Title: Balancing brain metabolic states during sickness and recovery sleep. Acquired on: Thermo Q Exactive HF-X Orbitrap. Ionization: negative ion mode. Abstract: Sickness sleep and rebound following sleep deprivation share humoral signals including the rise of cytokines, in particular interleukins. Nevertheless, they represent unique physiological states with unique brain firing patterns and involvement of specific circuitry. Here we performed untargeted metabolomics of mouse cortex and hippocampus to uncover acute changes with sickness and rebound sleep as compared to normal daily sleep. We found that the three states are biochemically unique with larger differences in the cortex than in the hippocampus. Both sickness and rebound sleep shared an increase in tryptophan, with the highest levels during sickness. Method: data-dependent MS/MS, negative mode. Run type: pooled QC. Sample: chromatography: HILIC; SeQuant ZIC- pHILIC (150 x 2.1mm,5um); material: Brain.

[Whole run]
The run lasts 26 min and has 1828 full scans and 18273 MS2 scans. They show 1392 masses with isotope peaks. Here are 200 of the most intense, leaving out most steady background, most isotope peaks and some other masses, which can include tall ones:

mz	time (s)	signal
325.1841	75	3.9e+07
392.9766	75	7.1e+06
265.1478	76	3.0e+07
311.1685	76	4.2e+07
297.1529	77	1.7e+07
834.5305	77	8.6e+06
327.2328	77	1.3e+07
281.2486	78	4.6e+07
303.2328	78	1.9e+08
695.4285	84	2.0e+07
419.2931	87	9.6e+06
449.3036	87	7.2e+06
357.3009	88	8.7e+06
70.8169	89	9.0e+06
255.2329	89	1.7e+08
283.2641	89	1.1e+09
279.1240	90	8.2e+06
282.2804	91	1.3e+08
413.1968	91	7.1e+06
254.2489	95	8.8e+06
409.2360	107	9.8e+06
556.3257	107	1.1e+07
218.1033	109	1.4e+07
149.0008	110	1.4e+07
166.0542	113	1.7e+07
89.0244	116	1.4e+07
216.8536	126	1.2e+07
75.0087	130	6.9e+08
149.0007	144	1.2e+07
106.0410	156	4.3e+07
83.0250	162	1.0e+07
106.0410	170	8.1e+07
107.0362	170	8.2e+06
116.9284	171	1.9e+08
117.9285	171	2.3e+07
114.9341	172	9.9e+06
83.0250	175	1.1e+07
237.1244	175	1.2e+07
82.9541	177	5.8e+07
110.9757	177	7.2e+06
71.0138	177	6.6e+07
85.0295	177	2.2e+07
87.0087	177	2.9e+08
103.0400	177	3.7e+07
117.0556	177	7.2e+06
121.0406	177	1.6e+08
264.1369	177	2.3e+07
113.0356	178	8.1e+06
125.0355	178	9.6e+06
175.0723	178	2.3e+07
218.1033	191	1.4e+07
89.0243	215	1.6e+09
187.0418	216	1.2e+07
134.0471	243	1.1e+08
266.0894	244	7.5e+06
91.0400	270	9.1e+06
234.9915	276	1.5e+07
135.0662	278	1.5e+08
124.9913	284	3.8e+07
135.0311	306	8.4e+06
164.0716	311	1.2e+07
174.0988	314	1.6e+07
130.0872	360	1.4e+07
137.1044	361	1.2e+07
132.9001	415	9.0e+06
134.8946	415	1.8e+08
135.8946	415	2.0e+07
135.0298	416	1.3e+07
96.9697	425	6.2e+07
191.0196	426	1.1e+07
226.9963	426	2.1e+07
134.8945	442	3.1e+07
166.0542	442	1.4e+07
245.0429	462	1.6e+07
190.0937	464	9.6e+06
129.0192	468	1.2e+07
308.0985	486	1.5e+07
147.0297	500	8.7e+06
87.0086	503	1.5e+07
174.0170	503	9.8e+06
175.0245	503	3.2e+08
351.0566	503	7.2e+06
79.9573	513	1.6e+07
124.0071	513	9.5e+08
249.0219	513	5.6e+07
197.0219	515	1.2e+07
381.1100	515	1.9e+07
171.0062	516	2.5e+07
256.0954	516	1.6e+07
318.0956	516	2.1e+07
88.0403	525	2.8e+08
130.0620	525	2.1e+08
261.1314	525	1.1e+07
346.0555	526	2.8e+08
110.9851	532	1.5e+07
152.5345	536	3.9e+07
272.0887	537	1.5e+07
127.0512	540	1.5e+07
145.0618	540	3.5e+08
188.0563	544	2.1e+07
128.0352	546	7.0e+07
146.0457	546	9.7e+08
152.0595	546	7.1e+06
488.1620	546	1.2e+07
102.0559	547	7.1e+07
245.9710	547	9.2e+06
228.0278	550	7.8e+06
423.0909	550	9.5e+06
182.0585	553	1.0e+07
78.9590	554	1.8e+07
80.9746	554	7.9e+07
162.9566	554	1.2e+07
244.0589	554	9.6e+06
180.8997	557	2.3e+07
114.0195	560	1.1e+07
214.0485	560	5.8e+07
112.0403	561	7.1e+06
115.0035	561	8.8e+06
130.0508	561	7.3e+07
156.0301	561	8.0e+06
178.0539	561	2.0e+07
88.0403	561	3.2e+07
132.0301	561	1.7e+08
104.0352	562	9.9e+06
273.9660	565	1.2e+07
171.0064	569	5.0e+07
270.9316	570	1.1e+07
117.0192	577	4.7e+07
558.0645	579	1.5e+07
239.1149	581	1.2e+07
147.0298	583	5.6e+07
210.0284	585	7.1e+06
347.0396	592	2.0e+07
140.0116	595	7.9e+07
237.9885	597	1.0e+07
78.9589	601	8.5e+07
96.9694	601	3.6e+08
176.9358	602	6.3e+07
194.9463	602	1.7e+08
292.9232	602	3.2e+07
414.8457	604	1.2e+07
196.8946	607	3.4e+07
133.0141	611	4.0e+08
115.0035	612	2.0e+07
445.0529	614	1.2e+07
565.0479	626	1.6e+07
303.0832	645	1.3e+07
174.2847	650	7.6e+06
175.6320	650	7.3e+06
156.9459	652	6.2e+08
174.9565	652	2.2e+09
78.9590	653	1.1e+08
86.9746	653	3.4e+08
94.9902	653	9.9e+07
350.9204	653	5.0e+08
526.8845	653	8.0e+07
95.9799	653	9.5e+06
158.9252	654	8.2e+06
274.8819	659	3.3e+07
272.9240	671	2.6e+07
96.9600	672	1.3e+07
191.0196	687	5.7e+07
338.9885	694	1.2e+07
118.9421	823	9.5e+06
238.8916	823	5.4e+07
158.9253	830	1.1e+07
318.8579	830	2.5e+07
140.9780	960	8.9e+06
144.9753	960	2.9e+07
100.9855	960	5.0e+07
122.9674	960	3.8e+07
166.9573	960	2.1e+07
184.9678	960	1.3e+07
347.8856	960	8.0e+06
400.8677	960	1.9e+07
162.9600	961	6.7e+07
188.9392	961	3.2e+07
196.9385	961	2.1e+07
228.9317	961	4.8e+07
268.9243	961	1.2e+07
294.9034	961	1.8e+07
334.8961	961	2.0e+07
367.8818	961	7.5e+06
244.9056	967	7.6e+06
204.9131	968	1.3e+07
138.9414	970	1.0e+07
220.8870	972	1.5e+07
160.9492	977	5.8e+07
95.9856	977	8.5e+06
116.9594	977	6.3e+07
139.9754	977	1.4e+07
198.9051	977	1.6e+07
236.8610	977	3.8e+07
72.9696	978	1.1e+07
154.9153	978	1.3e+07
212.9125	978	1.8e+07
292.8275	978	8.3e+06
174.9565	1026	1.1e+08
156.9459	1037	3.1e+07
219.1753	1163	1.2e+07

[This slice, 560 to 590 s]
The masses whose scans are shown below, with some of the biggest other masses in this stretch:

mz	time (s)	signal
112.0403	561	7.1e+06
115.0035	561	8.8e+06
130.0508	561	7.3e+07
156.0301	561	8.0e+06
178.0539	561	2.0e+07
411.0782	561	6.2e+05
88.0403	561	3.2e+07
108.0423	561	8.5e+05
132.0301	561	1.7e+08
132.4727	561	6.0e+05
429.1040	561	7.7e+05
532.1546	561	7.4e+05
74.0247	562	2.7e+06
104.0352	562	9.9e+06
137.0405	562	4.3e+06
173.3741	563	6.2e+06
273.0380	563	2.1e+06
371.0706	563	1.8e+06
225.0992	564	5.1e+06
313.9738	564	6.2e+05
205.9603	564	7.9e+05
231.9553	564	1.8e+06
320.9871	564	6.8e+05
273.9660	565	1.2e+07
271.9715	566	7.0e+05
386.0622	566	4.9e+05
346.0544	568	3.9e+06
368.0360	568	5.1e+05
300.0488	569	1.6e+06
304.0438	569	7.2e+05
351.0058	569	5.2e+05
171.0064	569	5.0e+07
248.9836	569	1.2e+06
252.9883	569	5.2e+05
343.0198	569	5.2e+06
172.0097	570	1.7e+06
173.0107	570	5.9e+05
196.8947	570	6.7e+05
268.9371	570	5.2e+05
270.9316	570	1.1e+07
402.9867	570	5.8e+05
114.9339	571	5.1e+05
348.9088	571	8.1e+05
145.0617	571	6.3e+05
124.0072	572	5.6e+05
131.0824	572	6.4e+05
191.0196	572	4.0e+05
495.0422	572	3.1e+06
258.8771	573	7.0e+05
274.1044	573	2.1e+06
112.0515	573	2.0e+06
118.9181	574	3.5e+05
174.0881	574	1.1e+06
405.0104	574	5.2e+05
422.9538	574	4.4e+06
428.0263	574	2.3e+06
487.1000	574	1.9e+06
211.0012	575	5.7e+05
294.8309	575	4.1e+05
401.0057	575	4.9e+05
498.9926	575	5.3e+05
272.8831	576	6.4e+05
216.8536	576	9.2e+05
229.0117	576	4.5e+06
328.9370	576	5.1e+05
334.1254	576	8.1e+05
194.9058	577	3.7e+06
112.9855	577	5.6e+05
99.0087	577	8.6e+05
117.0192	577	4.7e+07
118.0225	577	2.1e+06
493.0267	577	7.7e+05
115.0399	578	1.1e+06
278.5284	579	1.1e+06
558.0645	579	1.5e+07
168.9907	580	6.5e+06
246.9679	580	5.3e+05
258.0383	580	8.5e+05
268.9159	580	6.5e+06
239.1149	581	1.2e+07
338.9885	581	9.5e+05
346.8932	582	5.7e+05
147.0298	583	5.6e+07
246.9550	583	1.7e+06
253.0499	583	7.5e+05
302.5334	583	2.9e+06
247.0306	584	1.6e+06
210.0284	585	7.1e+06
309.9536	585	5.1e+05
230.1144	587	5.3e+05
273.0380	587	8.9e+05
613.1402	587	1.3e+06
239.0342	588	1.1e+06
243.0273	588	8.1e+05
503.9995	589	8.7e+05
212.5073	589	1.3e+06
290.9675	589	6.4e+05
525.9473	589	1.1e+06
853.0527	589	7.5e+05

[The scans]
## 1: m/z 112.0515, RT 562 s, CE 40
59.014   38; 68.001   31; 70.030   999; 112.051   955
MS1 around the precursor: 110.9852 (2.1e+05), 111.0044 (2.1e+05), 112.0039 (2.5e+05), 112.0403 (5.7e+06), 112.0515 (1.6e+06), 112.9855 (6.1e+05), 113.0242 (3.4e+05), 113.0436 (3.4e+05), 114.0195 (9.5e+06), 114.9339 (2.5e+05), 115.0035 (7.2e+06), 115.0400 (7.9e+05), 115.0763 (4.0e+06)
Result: Tentatively Creatinine, CN1CC(=O)NC1=N (C4H7N3O, [M-H]-). The call may need more than this one scan. The spectrum may be mixed.
Peaks: 112.051 = C4H6N3O- (precursor) | 70.030 = C3H4NO- (CH2N2 lost)
Structure candidates for C4H7N3O [M-H]-, most likely first: 0.63 Creatinine, CN1CC(=O)NC1=N | 0.37 not listed

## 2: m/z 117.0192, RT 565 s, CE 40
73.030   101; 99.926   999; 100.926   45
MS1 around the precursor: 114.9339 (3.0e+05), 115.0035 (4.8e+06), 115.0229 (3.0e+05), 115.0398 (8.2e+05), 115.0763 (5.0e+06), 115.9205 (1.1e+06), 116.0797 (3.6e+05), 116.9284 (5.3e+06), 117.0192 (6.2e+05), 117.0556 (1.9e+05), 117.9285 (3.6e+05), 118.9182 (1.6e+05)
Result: Composition C4H5O4-; not identified further. The spectrum may be mixed.

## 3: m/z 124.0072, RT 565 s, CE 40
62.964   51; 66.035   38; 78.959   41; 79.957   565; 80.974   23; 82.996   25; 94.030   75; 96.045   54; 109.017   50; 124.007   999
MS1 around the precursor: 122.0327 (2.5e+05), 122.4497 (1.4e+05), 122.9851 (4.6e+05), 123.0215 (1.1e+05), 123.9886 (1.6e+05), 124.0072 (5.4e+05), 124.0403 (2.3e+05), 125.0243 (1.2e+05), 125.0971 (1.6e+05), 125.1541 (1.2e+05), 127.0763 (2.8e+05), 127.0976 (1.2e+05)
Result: No confident formula. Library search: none.

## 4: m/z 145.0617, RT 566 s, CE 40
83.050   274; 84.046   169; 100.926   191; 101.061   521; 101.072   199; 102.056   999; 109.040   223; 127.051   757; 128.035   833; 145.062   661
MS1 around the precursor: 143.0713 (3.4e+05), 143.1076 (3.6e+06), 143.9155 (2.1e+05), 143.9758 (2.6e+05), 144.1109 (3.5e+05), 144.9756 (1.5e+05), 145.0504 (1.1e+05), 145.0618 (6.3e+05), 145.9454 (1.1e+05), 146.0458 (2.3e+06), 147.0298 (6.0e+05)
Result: Tentatively Glutamine, NC(=O)CCC(N)C(=O)O (C5H10N2O3, [M-H]-). Likely class: Carboxylic acids and derivatives.
Peaks: 145.062 = C5H9N2O3- (precursor) | 128.035 = C5H6NO3- (NH3 lost) | 127.051 = C5H7N2O2- (H2O lost) | 109.040 = C5H5N2O- (2 H2O lost) | 102.056 = C4H8NO2- (HNCO lost) | 101.072 = C4H9N2O- (CO2 lost) | 84.046 = C4H6NO- (CH3NO2 lost)
Structure candidates for C5H10N2O3 [M-H]-, most likely first: 0.53 Glutamine, NC(=O)CCC(N)C(=O)O | 0.47 not listed

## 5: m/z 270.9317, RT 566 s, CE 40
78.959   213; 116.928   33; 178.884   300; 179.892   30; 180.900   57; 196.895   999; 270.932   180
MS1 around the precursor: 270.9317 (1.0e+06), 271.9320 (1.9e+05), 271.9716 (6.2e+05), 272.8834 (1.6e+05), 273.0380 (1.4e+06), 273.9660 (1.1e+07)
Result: Reads as inorganic or metal-containing ion.

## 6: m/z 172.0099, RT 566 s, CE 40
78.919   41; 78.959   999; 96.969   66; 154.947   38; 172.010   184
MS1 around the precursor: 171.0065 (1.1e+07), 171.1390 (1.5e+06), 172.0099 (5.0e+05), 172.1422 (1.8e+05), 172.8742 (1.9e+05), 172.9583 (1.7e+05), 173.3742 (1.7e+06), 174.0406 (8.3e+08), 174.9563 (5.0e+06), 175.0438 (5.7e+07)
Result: Ion C3H8O6P-, likely [M-H]- of C3H9O6P; structure open. What was isolated is the M+1 isotope of that ion.

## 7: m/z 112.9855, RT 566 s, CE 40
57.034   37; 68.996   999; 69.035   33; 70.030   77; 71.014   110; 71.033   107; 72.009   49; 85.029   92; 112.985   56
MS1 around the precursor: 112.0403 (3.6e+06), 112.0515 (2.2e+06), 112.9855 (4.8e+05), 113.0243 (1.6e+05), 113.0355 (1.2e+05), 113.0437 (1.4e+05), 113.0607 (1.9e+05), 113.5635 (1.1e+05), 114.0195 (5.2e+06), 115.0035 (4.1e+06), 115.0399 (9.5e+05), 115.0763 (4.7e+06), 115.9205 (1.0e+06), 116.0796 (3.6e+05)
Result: Losses from the precursor: CO2 to 68.996. No confident formula. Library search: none. The spectrum may be mixed.

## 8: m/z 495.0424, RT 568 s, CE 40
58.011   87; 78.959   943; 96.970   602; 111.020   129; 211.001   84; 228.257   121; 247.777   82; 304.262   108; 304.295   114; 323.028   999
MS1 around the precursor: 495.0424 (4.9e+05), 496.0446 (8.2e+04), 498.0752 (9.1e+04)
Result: Ranked ion formulas (unconfirmed): C12H21N2O15P2-, score 0.21. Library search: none.

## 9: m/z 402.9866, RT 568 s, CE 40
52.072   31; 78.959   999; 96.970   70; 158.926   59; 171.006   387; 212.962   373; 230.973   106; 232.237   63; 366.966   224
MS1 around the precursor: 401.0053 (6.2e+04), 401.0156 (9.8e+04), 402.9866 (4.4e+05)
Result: Reads as inorganic or metal-containing ion.

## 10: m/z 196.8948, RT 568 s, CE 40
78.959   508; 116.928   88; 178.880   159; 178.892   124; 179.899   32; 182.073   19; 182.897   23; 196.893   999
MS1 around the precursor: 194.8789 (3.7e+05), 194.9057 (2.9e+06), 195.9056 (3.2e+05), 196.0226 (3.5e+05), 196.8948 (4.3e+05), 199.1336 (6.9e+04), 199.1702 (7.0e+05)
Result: Reads as inorganic or metal-containing ion.

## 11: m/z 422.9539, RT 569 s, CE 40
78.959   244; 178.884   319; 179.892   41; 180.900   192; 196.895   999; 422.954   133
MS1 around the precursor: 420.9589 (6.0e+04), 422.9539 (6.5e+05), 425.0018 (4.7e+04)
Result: Reads as inorganic or metal-containing ion.

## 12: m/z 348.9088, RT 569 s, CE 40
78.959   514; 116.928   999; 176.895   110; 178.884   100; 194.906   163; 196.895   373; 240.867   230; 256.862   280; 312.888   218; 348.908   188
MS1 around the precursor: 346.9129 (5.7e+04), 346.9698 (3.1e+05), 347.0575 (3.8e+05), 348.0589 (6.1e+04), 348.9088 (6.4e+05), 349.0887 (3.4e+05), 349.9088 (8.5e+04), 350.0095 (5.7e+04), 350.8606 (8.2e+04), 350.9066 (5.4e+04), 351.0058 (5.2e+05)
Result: Reads as inorganic or metal-containing ion.

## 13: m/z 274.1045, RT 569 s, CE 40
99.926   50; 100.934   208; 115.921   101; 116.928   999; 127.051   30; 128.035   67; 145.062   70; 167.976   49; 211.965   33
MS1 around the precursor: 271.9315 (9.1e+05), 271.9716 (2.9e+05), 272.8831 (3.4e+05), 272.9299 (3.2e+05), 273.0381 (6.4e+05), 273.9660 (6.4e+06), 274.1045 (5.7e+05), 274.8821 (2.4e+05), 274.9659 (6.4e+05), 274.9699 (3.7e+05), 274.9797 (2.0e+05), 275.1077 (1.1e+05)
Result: Ion formula probably C10H16N3O6-. Another ion of the same compound would help confirm this. Some main peaks are unassigned, so the spectrum may be mixed. The spectrum may be mixed.

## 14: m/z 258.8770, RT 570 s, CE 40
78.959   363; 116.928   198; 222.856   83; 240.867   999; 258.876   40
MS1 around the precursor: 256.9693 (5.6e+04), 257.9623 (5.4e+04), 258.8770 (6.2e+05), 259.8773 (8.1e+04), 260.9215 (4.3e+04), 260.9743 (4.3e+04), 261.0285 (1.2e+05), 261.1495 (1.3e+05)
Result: Reads as inorganic or metal-containing ion.

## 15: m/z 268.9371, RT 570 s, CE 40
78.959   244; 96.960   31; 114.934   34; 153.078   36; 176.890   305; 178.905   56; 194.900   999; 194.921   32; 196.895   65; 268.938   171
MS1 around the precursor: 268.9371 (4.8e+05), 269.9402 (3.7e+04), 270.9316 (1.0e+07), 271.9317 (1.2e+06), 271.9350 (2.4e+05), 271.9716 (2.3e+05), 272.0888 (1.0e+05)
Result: Reads as inorganic or metal-containing ion.

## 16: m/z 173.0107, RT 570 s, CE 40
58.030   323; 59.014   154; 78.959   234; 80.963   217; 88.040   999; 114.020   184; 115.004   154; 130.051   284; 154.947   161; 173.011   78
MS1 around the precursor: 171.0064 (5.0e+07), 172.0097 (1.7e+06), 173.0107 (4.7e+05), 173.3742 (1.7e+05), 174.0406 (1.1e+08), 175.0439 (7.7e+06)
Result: No confident formula. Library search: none.

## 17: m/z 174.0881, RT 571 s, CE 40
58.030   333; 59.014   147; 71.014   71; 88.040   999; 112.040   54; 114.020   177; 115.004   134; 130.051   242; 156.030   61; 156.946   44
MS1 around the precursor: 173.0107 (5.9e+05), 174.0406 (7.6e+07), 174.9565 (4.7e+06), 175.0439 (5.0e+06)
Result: Likely Citrulline, NC(=O)NCCCC(N)C(=O)O (C6H13N3O3, [M-H]-). Likely class: Carboxylic acids and derivatives. The spectrum may be mixed.
Peaks: 130.051 = C5H8NO3- (CH4N2 lost) | 114.020 = C4H4NO3- (C2H8N2 lost) | 112.040 = C5H6NO2- (CH6N2O lost) | 88.040 = C3H6NO2- (C3H6N2O lost) | 71.014 = C3H3O2- | 59.014 = C2H3O2- acetate or sugar cross-ring ion | 58.030 = C2H4NO-
Structure candidates for C6H13N3O3 [M-H]-, most likely first: 0.72 Citrulline, NC(=O)NCCCC(N)C(=O)O | 0.28 not listed

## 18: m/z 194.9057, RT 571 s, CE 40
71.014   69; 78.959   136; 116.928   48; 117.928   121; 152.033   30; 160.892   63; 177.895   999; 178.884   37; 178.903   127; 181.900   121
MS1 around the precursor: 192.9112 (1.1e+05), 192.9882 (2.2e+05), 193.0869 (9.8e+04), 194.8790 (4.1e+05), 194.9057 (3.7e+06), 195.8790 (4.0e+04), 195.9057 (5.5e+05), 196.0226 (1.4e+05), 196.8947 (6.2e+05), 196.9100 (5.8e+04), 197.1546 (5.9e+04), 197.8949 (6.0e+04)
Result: Reads as inorganic or metal-containing ion.

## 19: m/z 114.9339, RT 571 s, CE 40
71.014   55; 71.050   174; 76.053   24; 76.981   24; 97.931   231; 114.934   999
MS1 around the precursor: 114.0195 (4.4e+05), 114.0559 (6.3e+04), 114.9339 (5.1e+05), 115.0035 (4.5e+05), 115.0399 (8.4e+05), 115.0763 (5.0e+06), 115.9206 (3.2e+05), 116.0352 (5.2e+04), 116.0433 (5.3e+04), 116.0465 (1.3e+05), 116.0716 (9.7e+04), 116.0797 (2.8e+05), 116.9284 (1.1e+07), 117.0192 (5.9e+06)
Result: No confident formula. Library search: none. The spectrum may be mixed.

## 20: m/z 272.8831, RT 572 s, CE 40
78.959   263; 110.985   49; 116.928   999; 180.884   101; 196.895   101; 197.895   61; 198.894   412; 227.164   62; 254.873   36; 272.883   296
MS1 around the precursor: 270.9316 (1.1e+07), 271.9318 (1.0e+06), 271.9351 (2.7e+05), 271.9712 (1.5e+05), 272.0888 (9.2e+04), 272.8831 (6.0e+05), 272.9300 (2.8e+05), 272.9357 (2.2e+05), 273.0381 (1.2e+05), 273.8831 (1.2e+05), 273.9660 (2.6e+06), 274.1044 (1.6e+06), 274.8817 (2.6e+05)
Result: Reads as inorganic or metal-containing ion. The spectrum may be mixed.

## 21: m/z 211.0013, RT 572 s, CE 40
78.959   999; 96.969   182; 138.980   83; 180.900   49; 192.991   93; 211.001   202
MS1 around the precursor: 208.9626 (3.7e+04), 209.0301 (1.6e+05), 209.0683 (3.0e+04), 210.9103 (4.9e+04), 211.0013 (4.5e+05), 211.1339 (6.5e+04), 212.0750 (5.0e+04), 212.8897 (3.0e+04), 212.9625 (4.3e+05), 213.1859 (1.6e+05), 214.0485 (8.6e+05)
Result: Reads as inorganic or metal-containing ion.

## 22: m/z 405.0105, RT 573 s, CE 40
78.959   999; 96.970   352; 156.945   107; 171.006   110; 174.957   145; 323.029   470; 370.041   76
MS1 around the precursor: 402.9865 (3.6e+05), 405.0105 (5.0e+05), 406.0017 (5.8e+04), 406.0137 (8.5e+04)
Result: Tentatively O=C1CCN(C2OC(COP(=O)(O)OP(=O)(O)O)C(O)C2O)C(=O)N1 (C9H16N2O12P2, [M-H]-).
Peaks: 323.029 = C9H12N2O9P- (H3O3P lost) | 174.957 = CH5O6P2- | 171.006 = C3H8O6P- | 156.945 = CH3O5P2- | 96.970 = H2O4P- | 78.959 = O3P-
Structure candidates for C9H16N2O12P2 [M-H]-, most likely first: 0.65 O=C1CCN(C2OC(COP(=O)(O)OP(=O)(O)O)C(O)C2O)C(=O)N1 | 0.35 not listed

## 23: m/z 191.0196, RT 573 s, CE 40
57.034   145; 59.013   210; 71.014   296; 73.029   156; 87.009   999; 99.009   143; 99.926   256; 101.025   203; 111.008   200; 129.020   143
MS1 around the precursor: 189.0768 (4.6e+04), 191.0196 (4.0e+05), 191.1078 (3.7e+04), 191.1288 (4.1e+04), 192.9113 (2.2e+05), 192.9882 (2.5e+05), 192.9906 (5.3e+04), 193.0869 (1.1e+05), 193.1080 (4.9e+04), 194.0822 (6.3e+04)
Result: Composition C6H7O7-; not identified further.
Peaks: 129.020 = C5H5O4- (CH2O3 lost) | 111.008 = C5H3O3- (CH4O4 lost) | 101.025 = C4H5O3- (C2H2O4 lost) | 99.009 = C4H3O3- (C2H4O4 lost) | 87.009 = C3H3O3- | 73.029 = C3H5O2- | 71.014 = C3H3O2- | 59.013 = C2H3O2- | 57.034 = C3H5O-

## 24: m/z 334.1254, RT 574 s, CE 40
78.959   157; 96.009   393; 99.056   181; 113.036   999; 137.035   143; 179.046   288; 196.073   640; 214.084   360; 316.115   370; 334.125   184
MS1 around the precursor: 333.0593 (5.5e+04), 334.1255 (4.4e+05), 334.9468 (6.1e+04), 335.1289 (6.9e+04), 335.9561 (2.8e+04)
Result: Tentatively Aspartylglycosamine, CC(=O)NC1C(NC(=O)CC(N)C(=O)O)OC(CO)C(O)C1O (C12H21N3O8, [M-H]-).
Peaks: 334.125 = C12H20N3O8- (precursor) | 316.115 = C12H18N3O7- (H2O lost) | 214.084 = C8H12N3O4- | 196.073 = C8H10N3O3- | 179.046 = C8H7N2O3- | 137.035 = C6H5N2O2- | 113.036 = C4H5N2O2- | 99.056 = C4H7N2O- | 96.009 = C4H2NO2-
Structure candidates for C12H21N3O8 [M-H]-, most likely first: 0.54 Aspartylglycosamine, CC(=O)NC1C(NC(=O)CC(N)C(=O)O)OC(CO)C(O)C1O | 0.10 CC(=O)NC1C(O)C(O)C(CO)OC1C(C(N)=O)C(N)C(=O)O | 0.08 CC(=O)C1(NC(=O)CC(N)C(=O)O)OC(CO)C(O)C(O)C1N | 0.28 not listed

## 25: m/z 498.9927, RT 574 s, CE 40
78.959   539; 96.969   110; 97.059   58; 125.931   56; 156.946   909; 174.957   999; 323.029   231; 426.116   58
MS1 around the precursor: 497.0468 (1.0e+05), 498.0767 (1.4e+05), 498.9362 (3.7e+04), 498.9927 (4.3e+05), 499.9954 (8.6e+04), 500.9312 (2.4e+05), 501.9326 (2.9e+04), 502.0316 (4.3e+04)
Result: Reads as inorganic or metal-containing ion.

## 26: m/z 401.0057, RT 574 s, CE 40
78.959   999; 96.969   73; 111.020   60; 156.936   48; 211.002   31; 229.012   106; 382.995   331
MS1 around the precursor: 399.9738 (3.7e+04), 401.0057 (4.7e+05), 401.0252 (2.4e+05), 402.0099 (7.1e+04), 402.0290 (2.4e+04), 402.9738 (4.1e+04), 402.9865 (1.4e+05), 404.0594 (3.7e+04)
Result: Losses from the precursor: H2O to 382.995. No confident formula. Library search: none.

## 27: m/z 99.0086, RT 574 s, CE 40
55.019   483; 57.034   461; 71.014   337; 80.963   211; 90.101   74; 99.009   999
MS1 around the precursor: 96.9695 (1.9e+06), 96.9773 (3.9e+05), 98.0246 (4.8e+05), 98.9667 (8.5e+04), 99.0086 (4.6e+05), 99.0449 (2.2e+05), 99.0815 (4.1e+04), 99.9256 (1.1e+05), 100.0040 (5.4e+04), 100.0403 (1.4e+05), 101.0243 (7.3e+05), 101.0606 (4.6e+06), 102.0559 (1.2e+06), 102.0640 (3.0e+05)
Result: Ion C4H3O3-, likely [M-H]- of C4H4O3; structure open.
Peaks: 99.009 = C4H3O3- (precursor) | 71.014 = C3H3O2- (CO lost) | 55.019 = C3H3O- (CO2 lost)

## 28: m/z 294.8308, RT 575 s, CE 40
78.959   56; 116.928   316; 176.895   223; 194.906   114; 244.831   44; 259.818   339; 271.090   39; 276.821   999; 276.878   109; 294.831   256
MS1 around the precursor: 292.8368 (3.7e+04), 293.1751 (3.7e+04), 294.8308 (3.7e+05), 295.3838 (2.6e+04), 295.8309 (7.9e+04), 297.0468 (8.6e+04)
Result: Reads as inorganic or metal-containing ion.

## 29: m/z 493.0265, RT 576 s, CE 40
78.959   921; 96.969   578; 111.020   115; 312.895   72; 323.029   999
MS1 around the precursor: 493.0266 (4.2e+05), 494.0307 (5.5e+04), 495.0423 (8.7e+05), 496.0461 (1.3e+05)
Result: Ranked ion formulas (unconfirmed): C12H19N2O15P2-, score 0.82. If right, neutral C12H20N2O15P2, [M-H]-. If C12H19N2O15P2-: assigned ions: 323.029 C9H12N2O9P-, 111.020 C4H3N2O2-, 96.969 H2O4P-, 78.959 O3P-. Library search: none.

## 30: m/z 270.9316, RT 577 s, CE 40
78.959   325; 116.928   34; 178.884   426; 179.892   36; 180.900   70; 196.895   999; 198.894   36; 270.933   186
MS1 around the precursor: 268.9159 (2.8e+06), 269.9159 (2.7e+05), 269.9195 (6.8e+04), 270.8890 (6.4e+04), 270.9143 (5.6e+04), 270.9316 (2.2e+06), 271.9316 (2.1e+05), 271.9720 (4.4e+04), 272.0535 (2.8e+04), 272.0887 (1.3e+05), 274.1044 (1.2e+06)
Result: Reads as inorganic or metal-containing ion.

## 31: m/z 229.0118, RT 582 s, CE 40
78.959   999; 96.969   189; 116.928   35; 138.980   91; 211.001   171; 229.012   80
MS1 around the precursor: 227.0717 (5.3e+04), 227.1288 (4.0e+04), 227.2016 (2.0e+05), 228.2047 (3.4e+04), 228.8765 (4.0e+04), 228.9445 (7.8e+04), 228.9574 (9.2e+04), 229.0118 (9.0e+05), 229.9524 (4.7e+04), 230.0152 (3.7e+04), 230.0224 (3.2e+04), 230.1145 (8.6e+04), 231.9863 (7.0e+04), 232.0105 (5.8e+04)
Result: Composition C5H10O8P-; not identified further.
Peaks: 229.012 = C5H10O8P- (precursor) | 211.001 = C5H8O7P- (H2O lost) | 138.980 = C2H4O5P- (C3H6O3 lost) | 96.969 = H2O4P- | 78.959 = O3P-

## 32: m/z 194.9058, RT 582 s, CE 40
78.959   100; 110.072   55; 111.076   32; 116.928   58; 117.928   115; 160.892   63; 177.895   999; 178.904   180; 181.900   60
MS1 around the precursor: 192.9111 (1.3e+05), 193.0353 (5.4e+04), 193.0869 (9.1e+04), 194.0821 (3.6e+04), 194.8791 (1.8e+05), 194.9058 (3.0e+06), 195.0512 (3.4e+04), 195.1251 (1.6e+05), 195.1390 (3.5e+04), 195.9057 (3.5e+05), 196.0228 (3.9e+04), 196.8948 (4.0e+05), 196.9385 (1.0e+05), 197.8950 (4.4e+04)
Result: Reads as inorganic or metal-containing ion.

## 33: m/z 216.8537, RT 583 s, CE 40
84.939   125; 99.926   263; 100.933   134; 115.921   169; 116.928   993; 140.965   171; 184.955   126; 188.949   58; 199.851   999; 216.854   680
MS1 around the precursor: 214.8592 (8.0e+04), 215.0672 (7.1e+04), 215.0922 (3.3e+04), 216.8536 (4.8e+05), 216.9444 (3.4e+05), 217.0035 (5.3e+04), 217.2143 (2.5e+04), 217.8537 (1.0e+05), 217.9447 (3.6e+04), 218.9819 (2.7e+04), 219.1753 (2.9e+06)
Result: Reads as inorganic or metal-containing ion.

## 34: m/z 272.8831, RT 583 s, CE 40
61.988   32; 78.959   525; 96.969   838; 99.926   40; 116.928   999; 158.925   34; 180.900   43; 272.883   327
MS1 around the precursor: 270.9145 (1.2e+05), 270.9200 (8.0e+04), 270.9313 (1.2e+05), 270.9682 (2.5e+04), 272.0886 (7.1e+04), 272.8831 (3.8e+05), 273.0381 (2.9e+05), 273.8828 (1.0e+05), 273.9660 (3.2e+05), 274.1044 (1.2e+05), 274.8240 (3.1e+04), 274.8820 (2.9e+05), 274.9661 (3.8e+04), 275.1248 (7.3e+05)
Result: Reads as inorganic or metal-containing ion. This scan alone may not settle the call.

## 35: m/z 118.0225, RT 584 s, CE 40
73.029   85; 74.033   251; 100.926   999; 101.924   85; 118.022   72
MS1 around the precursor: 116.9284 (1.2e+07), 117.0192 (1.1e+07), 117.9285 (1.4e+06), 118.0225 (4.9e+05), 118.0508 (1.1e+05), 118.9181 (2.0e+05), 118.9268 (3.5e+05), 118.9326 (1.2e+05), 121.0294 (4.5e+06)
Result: Reads as inorganic or metal-containing ion. The spectrum may be mixed.

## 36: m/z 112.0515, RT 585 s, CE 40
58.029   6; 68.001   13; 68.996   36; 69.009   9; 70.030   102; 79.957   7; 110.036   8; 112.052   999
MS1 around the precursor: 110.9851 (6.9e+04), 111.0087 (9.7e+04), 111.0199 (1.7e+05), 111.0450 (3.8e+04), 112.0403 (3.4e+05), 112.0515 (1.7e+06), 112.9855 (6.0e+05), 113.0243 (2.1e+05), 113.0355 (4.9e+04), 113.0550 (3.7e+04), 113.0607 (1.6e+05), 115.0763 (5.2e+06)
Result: Tentatively Creatinine, CN1CC(=O)NC1=N (C4H7N3O, [M-H]-).
Peaks: 112.052 = C4H6N3O- (precursor) | 70.030 = C3H4NO- (CH2N2 lost) | 69.009 = C2HN2O- (C2H5N lost) | 68.001 = C2N2O-• | 58.029 = C2H4NO- (C2H2N2 lost)
Structure candidates for C4H7N3O [M-H]-, most likely first: 0.63 Creatinine, CN1CC(=O)NC1=N | 0.37 not listed

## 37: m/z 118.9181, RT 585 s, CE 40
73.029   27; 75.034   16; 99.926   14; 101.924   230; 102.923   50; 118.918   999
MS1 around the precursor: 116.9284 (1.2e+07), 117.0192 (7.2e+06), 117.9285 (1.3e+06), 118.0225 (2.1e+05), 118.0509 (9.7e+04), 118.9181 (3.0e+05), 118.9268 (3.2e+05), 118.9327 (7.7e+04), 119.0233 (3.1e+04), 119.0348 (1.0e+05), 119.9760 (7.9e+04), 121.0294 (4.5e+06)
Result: Reads as inorganic or metal-containing ion. The spectrum may be mixed.

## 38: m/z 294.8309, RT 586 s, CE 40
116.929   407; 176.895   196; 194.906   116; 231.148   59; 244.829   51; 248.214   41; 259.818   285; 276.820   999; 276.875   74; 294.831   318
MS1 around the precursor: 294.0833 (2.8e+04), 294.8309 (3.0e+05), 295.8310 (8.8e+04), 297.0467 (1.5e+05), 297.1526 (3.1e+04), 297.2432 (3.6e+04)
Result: Reads as inorganic or metal-containing ion.

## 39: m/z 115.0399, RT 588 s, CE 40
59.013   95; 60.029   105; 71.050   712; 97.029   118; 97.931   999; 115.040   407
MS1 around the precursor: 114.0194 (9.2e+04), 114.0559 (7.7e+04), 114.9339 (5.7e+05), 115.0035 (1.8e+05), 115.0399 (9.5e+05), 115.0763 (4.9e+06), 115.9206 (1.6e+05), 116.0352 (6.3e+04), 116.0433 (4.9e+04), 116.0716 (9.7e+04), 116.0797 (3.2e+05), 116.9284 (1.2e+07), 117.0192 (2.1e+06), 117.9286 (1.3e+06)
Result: Ion C5H7O3-, likely [M-H]- of C5H8O3; structure open. The spectrum may be mixed.

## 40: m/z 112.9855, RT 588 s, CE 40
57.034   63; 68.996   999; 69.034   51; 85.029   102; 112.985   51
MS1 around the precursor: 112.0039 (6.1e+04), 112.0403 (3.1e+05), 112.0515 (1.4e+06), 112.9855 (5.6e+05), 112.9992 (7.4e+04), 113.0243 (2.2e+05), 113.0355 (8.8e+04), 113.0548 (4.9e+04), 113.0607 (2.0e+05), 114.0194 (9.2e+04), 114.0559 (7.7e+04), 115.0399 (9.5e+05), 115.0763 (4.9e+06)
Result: Tentatively Trifluoroacetic acid, O=C(O)C(F)(F)F (C2HF3O2, [M-H]-). The call may need more than this one scan. The spectrum may be mixed.
Peaks: 112.985 = C2F3O2- (precursor) | 68.996 = CF3- (CO2 lost)
Structure candidates for C2HF3O2 [M-H]-, most likely first: 0.56 Trifluoroacetic acid, O=C(O)C(F)(F)F | 0.44 not listed

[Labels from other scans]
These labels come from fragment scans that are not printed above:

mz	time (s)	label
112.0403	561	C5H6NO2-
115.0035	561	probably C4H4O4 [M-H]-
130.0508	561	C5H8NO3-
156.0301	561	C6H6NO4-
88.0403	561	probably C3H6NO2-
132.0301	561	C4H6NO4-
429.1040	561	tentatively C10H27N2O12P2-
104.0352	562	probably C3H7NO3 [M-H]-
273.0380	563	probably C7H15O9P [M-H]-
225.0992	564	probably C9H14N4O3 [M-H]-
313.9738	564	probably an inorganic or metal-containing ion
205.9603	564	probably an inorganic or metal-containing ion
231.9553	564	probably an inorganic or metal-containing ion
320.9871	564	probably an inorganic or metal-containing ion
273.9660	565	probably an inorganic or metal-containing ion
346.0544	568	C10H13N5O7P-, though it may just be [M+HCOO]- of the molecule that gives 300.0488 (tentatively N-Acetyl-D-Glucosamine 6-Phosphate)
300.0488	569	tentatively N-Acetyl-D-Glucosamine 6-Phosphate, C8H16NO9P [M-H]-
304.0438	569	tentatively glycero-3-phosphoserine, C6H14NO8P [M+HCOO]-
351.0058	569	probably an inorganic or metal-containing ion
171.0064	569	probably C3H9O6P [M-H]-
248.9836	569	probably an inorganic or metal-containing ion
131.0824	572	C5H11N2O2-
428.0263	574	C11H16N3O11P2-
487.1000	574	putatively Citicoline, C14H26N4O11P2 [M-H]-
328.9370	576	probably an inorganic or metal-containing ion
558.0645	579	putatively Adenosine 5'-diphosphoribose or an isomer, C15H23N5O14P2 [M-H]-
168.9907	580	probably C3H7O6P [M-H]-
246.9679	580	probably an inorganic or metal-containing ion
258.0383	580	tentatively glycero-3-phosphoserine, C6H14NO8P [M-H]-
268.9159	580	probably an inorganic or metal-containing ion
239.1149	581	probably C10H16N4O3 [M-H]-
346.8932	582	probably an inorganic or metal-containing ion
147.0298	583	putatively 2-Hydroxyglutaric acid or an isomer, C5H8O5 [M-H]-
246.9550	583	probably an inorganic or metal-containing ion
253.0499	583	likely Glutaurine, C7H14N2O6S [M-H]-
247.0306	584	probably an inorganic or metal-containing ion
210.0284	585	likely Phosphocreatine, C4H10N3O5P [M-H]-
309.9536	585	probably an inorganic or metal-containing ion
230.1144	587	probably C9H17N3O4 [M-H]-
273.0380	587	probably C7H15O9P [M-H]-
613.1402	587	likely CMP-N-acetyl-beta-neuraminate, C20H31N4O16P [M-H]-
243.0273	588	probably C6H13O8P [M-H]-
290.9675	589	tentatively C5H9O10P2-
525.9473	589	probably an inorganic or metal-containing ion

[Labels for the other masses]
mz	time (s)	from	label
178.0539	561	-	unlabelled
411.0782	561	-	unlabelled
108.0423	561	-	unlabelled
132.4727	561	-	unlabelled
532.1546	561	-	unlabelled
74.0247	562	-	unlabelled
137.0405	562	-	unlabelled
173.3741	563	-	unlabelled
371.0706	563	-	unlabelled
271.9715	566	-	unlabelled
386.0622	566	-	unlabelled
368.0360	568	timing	probably [M-H+HCOONa]- of the molecule that gives 300.0488 (tentatively N-Acetyl-D-Glucosamine 6-Phosphate)
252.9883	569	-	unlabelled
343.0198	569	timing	probably [2M-H]- of the molecule that gives 171.0064 (C3H9O6P)
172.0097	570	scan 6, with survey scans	probably an isotope peak of 171.0064
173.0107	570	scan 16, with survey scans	probably an isotope peak of 171.0064
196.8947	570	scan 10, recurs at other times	probably an inorganic or metal-containing ion (perhaps background, or a peak's tail)
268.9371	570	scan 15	probably an inorganic or metal-containing ion
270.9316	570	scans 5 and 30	probably an inorganic or metal-containing ion
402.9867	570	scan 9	probably an inorganic or metal-containing ion
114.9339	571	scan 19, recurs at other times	unlabelled (perhaps background, or a peak's tail)
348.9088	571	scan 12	probably an inorganic or metal-containing ion
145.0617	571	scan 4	tentatively Glutamine, C5H10N2O3 [M-H]-
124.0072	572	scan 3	unlabelled
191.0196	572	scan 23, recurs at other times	C6H7O7- (perhaps background, or a peak's tail)
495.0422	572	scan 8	unlabelled
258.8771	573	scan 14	probably an inorganic or metal-containing ion
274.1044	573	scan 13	tentatively C10H16N3O6- (the spectrum may be mixed)
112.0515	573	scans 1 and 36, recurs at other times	tentatively Creatinine, C4H7N3O [M-H]- (the spectrum may be mixed) (perhaps background, or a peak's tail)
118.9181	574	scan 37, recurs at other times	probably an inorganic or metal-containing ion (perhaps background, or a peak's tail)
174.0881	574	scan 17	likely Citrulline, C6H13N3O3 [M-H]- (the spectrum may be mixed)
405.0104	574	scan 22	tentatively O=C1CCN(C2OC(COP(=O)(O)OP(=O)(O)O)C(O)C2O)C(=O)N1, C9H16N2O12P2 [M-H]-
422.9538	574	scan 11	probably an inorganic or metal-containing ion
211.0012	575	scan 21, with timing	probably an in-source fragment of the molecule that gives 229.0117 (C5H10O8P-)
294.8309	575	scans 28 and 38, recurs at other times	probably an inorganic or metal-containing ion (perhaps background, or a peak's tail)
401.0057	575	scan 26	unlabelled
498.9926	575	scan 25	probably an inorganic or metal-containing ion
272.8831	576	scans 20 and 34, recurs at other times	probably an inorganic or metal-containing ion (perhaps background, or a peak's tail)
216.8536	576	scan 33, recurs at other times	probably an inorganic or metal-containing ion (perhaps background, or a peak's tail)
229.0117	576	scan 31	C5H10O8P-
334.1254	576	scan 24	tentatively Aspartylglycosamine, C12H21N3O8 [M-H]-
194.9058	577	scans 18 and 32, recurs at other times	probably an inorganic or metal-containing ion (perhaps background, or a peak's tail)
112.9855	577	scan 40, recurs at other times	tentatively Trifluoroacetic acid, C2HF3O2 [M-H]- (the spectrum may be mixed), usually a lab contaminant (perhaps background, or a peak's tail)
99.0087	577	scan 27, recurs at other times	probably C4H4O3 [M-H]- (perhaps background, or a peak's tail)
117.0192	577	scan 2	probably C4H5O4- (the spectrum may be mixed)
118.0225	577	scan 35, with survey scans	probably an isotope peak of 117.0192
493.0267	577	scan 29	unlabelled
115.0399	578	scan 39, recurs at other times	probably C5H8O3 [M-H]- (the spectrum may be mixed) (perhaps background, or a peak's tail)
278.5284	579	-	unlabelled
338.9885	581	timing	probably [2M-H]- of the molecule that gives 168.9907 (C3H7O6P)
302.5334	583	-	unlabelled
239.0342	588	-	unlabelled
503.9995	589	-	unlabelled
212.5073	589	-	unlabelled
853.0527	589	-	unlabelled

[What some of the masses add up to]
- At 569 s, 2 masses probably come from one molecule, tentatively N-Acetyl-D-Glucosamine 6-Phosphate (C8H16NO9P): 300.0488 [M-H]- and 368.0360 [M-H+HCOONa]-.
- At 569 s, 2 masses probably come from one molecule, C3H9O6P: 171.0064 [M-H]- and 343.0198 [2M-H]-.
- At 580 s, 2 masses probably come from one molecule, C3H7O6P: 168.9907 [M-H]- and 338.9885 [2M-H]-.